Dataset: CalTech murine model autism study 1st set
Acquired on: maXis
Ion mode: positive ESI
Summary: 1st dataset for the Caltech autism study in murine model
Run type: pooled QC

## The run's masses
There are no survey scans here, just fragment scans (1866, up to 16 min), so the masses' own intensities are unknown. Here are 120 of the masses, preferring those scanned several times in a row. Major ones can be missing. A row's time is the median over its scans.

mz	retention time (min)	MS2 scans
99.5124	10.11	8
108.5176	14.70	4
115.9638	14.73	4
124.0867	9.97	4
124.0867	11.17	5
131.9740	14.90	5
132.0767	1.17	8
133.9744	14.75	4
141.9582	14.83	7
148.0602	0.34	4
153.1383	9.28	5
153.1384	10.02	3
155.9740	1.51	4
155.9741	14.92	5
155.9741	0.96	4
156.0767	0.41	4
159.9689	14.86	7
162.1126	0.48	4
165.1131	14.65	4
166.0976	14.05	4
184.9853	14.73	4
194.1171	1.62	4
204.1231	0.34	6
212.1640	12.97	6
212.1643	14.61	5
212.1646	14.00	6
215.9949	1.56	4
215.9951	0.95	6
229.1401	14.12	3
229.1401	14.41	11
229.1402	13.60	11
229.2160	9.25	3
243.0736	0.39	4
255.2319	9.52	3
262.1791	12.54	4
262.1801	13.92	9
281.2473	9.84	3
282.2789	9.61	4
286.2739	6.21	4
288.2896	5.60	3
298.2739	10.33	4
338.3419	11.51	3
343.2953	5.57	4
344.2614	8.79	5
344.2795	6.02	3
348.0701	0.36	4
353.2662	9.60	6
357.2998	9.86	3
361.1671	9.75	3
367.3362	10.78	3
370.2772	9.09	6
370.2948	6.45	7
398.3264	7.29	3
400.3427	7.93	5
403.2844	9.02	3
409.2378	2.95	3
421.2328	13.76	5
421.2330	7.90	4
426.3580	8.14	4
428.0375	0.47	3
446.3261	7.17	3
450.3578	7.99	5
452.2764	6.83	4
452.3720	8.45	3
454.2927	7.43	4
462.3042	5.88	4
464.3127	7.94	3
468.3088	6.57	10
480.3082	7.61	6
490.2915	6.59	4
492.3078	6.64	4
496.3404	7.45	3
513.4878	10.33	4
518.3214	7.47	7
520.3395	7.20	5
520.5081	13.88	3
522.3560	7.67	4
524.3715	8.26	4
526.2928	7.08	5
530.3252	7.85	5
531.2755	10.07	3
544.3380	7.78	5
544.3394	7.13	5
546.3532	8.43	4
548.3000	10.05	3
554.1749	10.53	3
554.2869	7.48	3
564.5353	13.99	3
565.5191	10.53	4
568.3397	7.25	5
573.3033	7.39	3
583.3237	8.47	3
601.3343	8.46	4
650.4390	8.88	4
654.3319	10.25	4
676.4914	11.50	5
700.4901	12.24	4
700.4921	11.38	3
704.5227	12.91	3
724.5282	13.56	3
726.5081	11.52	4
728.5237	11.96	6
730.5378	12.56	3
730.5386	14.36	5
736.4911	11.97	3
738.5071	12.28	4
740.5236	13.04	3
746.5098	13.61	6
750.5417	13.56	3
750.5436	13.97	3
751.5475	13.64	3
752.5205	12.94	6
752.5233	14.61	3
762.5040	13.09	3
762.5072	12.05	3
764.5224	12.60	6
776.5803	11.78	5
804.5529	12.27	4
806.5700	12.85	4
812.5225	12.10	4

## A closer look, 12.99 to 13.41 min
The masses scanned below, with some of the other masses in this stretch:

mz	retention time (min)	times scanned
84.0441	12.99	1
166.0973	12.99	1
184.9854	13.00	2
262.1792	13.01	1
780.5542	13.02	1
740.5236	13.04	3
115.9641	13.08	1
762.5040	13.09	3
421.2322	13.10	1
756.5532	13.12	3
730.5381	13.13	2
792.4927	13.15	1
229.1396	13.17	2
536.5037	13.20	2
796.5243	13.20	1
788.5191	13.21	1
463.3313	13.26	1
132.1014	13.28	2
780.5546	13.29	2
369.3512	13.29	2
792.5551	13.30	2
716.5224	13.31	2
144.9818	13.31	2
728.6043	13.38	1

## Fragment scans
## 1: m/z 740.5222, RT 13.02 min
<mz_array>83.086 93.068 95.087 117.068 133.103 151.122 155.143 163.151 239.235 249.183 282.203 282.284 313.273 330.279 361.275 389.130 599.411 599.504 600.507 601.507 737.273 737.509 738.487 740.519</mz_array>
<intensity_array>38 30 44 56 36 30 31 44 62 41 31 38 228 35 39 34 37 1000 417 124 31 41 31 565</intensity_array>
[M+H]+ of PE 36:4, C41H74NO8P (rule-based lipid annotation).
Fragment ions:
- 239.235 = C16H31O+
- 249.183 = C16H25O2+
- 313.273 = C19H37O3+
- 599.504 = C39H67O4+ (loss of C2H8NO4P)
- 740.519 = precursor

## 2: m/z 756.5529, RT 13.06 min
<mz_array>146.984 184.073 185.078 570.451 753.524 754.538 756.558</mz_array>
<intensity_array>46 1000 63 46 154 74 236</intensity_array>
Ion C42H79NO8P+, likely [M+H]+ of C42H78NO8P; structure open.
Fragment ions:
- 146.984 = C4H4O4P+
- 184.073 = C5H15NO4P+
- 570.451 = C29H65NO7P+ (loss of C13H14O)
- 756.558 = precursor

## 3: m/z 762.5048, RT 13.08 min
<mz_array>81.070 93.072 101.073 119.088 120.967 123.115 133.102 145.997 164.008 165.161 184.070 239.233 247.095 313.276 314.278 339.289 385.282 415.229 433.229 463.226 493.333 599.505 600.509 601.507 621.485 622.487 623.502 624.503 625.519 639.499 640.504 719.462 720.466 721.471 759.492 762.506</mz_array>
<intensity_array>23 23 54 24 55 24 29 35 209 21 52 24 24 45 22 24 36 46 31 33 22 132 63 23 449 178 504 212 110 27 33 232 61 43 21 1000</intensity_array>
Appears at about the same time as scan 1, and together they fit one molecule, C41H74NO8P, as [M+H]+ there and [M+Na]+ here. That would make the ion C41H74NNaO8P+.
Fragment ions:
- 81.070 = C6H9+
- 133.102 = C10H13+
- 145.997 = C2H6NNaO3P+
- 164.008 = C2H8NNaO4P+
- 621.485 = C39H66NaO4+ (loss of C2H8NO4P)
- 719.462 = C39H69NaO8P+ (loss of C2H5N)
- 762.506 = precursor

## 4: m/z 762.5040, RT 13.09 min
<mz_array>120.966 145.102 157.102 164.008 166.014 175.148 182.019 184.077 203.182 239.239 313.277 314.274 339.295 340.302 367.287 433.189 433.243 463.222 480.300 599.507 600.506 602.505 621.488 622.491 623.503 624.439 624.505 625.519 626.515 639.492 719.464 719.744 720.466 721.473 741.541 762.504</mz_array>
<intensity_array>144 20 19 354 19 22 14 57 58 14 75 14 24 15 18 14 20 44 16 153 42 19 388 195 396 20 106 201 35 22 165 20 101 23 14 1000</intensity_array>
Appears at about the same time as scan 1, and the two masses fit one molecule, C41H74NO8P, as [M+H]+ there and [M+Na]+ here. That would make the ion C41H74NNaO8P+.
Fragment ions:
- 145.102 = C11H13+
- 164.008 = C2H8NNaO4P+
- 175.148 = C13H19+
- 184.077 = C12H10NO+
- 313.277 = C22H35N+•
- 463.222 = C23H37NaO6P+
- 599.507 = C39H67O4+ (loss of C2H7NNaO4P)
- 622.491 = C35H70NNaO4P+ (loss of C6H4O4)
- 719.464 = C39H69NaO8P+ (loss of C2H5N)
- 720.466 = C39H70NaO8P+•
- 721.473 = C39H71NaO8P+ (loss of C2H3N)
- 762.504 = precursor

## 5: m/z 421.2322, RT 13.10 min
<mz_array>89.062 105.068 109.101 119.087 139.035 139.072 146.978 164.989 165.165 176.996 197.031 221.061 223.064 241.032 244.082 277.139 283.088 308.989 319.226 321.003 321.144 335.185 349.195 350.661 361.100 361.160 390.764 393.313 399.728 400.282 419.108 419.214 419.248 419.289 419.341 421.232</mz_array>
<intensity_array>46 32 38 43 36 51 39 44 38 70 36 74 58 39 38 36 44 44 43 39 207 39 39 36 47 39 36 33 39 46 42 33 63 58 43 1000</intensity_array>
[M+Na]+ of C18H39O7P; best candidate, uncertain: Tri(butoxyethyl)phosphate, CCCCOCCOP(=O)(OCCOCCCC)OCCOCCCC.

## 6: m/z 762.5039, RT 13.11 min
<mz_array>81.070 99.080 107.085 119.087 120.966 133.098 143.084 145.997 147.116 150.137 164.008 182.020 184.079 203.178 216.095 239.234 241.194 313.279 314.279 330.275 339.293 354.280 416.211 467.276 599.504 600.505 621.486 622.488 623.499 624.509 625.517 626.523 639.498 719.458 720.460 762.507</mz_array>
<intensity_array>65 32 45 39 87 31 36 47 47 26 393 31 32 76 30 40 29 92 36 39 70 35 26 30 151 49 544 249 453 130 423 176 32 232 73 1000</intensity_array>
Elutes with scan 1, and the two masses fit one molecule, C41H74NO8P, as [M+H]+ there and [M+Na]+ here. So this ion is probably C41H74NNaO8P+.
Fragment ions:
- 81.070 = C6H9+
- 99.080 = C6H11O+
- 107.085 = C8H11+
- 145.997 = C2H6NNaO3P+
- 147.116 = C11H15+
- 164.008 = C2H8NNaO4P+
- 330.275 = C20H37NNaO+
- 339.293 = C24H37N+•
- 354.280 = C24H36NO+
- 625.517 = C39H70NaO4+ (loss of C2H4NO4P)
- 719.458 = C39H69NaO8P+ (loss of C2H5N)
- 762.507 = precursor

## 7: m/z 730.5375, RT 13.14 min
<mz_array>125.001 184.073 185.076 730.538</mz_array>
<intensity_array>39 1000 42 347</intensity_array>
Ion C40H77NO8P+, likely [M+H]+ of C40H76NO8P; structure open. Likely class: Glycerophospholipids.
Fragment ions:
- 184.073 = C5H15NO4P+
- 730.538 = precursor

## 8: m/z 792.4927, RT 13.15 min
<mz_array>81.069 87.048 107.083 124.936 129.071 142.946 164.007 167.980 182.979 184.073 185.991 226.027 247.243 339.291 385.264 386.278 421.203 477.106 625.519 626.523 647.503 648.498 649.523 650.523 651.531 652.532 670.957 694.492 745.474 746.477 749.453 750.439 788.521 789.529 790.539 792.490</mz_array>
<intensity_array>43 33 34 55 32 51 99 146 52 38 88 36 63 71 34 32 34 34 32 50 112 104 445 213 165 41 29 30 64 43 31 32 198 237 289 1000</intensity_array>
Unassigned.

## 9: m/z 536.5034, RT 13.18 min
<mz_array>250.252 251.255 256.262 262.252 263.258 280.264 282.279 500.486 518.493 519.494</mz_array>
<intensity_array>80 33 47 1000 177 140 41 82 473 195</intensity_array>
Ion C34H66NO3+, likely [M+H]+ of C34H65NO3; structure open. Likely class: Sphingolipids.
Fragment ions:
- 250.252 = C17H32N+
- 256.262 = C16H34NO+
- 262.252 = C18H32N+
- 280.264 = C18H34NO+
- 282.279 = C18H36NO+
- 518.493 = C34H64NO2+ (loss of H2O)

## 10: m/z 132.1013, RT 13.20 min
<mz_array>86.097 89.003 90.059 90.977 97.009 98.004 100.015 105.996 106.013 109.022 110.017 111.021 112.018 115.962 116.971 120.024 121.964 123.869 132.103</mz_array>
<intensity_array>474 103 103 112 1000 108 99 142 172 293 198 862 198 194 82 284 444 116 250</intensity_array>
The ion is C6H14NO2+. Much of the strong signal is not assigned to this ion.

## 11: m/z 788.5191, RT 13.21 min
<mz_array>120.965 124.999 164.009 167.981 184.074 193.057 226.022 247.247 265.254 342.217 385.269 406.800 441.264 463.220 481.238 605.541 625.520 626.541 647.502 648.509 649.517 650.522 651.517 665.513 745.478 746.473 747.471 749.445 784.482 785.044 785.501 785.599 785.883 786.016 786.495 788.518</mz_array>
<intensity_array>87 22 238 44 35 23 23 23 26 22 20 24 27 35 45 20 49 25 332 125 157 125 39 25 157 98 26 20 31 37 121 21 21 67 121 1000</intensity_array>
Best ion formula, uncertain: C43H76NNaO8P+.
Fragment ions:
- 164.009 = C2H8NNaO4P+
- 167.981 = C4H4NNaO3P+
- 226.022 = C7H10NNaO4P+
- 265.254 = C18H33O+
- 463.220 = C23H37NaO6P+
- 481.238 = C25H38O7P+
- 745.478 = C41H71NaO8P+ (loss of C2H5N)
- 746.473 = C40H70NNaO8P+ (loss of C3H6)
- 788.518 = precursor

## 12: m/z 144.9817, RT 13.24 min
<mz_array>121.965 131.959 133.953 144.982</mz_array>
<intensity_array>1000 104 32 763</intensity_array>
Likely inorganic or metal-containing ion.

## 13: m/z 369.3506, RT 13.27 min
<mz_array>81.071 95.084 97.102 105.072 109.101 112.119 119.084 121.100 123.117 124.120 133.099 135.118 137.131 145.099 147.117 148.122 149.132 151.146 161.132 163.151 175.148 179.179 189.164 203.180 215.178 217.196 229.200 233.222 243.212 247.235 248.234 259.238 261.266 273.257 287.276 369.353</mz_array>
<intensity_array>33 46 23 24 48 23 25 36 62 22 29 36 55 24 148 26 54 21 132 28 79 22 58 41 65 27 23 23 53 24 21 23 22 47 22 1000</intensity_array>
The ion is C27H45+. Likely class: Steroids and steroid derivatives.
Fragment ions:
- 97.102 = C7H13+
- 109.101 = C8H13+
- 121.100 = C9H13+
- 123.117 = C9H15+
- 135.118 = C10H15+
- 147.117 = C11H15+
- 149.132 = C11H17+
- 161.132 = C12H17+
- 175.148 = C13H19+ (loss of C14H26)
- 179.179 = C13H23+ (loss of C14H22)
- 189.164 = C14H21+ (loss of C13H24)
- 203.180 = C15H23+ (loss of C12H22)
- 215.178 = C16H23+ (loss of C11H22)
- 217.196 = C16H25+ (loss of C11H20)
- 243.212 = C18H27+ (loss of C9H18)
- 273.257 = C20H33+ (loss of C7H12)
- 369.353 = precursor

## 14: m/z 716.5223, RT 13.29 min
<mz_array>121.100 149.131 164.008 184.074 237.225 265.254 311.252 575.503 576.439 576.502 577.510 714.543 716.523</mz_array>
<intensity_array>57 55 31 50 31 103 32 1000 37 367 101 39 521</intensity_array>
Level 3: PE 34:2 | C39H74NO8P | [M+H]+.
Fragment ions:
- 121.100 = C9H13+
- 265.254 = C18H33O+
- 575.503 = C37H67O4+ (loss of C2H8NO4P)
- 716.523 = precursor

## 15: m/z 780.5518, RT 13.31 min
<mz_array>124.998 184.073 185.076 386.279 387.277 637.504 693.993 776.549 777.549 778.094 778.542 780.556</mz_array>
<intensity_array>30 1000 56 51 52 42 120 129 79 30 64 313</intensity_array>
Lipid: PC 36:5 (C44H78NO8P, [M+H]+). Sum composition; the individual chains are not resolved.
Fragment ions:
- 184.073 = C5H15NO4P+
- 386.279 = C21H41NO3P+
- 780.556 = precursor

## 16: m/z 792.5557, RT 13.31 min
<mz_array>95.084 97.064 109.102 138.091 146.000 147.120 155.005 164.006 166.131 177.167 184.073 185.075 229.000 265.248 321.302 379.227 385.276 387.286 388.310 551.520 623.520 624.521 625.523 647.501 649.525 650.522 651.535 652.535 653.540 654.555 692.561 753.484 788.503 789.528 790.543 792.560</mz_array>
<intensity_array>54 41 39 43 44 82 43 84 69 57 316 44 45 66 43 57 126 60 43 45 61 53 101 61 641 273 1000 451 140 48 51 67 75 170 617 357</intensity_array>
Best ion formula, uncertain: C45H79NO8P+.
Fragment ions:
- 97.064 = C6H9O+
- 138.091 = C8H12NO+
- 146.000 = C4H5NO3P+
- 184.073 = C5H15NO4P+
- 379.227 = C25H31O3+
- 387.286 = C25H39O3+
- 551.520 = C39H67O+
- 651.535 = C43H71O4+ (loss of C2H8NO4P)
- 692.561 = C45H74NO4+
- 792.560 = precursor

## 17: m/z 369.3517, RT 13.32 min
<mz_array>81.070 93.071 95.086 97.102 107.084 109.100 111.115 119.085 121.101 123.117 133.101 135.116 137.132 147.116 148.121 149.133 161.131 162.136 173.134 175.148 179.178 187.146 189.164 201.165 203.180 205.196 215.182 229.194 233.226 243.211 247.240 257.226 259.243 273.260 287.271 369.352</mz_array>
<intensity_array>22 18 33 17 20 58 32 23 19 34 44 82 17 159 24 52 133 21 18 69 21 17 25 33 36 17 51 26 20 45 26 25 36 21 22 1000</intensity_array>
[M+H-H2O]+ of C27H46O; a weak lead is Cholesterol, CC(C)CCCC(C)C1CCC2C3CC=C4CC(O)CCC4(C)C3CCC12C or something close to it.
Fragment ions:
- 81.070 = C6H9+
- 95.086 = C7H11+
- 97.102 = C7H13+
- 107.084 = C8H11+
- 119.085 = C9H11+
- 121.101 = C9H13+
- 123.117 = C9H15+
- 133.101 = C10H13+
- 135.116 = C10H15+
- 137.132 = C10H17+
- 147.116 = C11H15+
- 149.133 = C11H17+
- 161.131 = C12H17+
- 175.148 = C13H19+ (loss of C14H26)
- 189.164 = C14H21+ (loss of C13H24)
- 203.180 = C15H23+ (loss of C12H22)
- 205.196 = C15H25+ (loss of C12H20)
- 229.194 = C17H25+ (loss of C10H20)
- 233.226 = C17H29+ (loss of C10H16)
- 243.211 = C18H27+ (loss of C9H18)
- 257.226 = C19H29+ (loss of C8H16)
- 259.243 = C19H31+ (loss of C8H14)
- 369.352 = precursor
Structure candidates for C27H46O [M+H-H2O]+, most likely first:
- Cholesterol, CC(C)CCCC(C)C1CCC2C3CC=C4CC(O)CCC4(C)C3CCC12C, p=30%
- none of these, p=70%

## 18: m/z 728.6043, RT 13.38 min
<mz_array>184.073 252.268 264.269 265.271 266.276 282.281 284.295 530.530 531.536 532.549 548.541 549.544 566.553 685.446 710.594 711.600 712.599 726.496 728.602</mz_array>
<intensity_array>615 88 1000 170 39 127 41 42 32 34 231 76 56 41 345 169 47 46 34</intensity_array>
hexosylceramide; HexCer 18:1;O2/18:0; C42H81NO8; [M+H]+.
Fragment ions:
- 252.268 = C17H34N+
- 264.269 = C18H34N+
- 282.281 = C18H36NO+
- 284.295 = C18H38NO+
- 530.530 = C36H68NO+ (loss of C6H14O7)
- 548.541 = C36H70NO2+ (loss of C6H12O6)
- 566.553 = C36H72NO3+ (loss of C6H10O5)
- 710.594 = C42H80NO7+ (loss of H2O)
- 728.602 = precursor

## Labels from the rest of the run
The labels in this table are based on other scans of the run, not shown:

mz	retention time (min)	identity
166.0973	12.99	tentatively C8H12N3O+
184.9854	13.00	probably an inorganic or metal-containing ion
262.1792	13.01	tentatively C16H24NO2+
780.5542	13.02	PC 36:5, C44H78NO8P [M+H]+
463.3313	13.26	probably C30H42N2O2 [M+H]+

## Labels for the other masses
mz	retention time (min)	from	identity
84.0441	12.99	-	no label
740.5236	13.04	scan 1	PE 36:4, C41H74NO8P [M+H]+
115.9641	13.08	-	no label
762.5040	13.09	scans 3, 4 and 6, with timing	probably [M+Na]+ of the molecule that gives 740.5236 (PE 36:4)
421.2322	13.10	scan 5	tentatively Tri(butoxyethyl)phosphate, C18H39O7P [M+Na]+, usually a lab contaminant
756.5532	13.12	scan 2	probably C42H78NO8P [M+H]+
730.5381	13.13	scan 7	probably C40H76NO8P [M+H]+
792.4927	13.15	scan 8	no label
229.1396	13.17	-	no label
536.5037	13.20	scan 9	probably C34H65NO3 [M+H]+
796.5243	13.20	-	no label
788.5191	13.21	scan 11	tentatively C43H76NNaO8P+
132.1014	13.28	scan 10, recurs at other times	probably C6H14NO2+ (the spectrum may be mixed) (perhaps background, or a peak's tail)
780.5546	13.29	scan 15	PC 36:5, C44H78NO8P [M+H]+
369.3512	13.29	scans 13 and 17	tentatively Cholesterol or an isomer, C27H46O [M+H-H2O]+
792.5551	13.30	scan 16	tentatively C45H79NO8P+
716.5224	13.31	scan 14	PE 34:2, C39H74NO8P [M+H]+
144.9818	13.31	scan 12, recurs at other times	probably an inorganic or metal-containing ion (perhaps background, or a peak's tail)
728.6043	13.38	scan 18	HexCer 18:1;O2/18:0, C42H81NO8 [M+H]+

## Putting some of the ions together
- At 13.04 min, 2 masses probably come from one molecule, PE 36:4 (C41H74NO8P): 740.5236 [M+H]+ and 762.5040 [M+Na]+.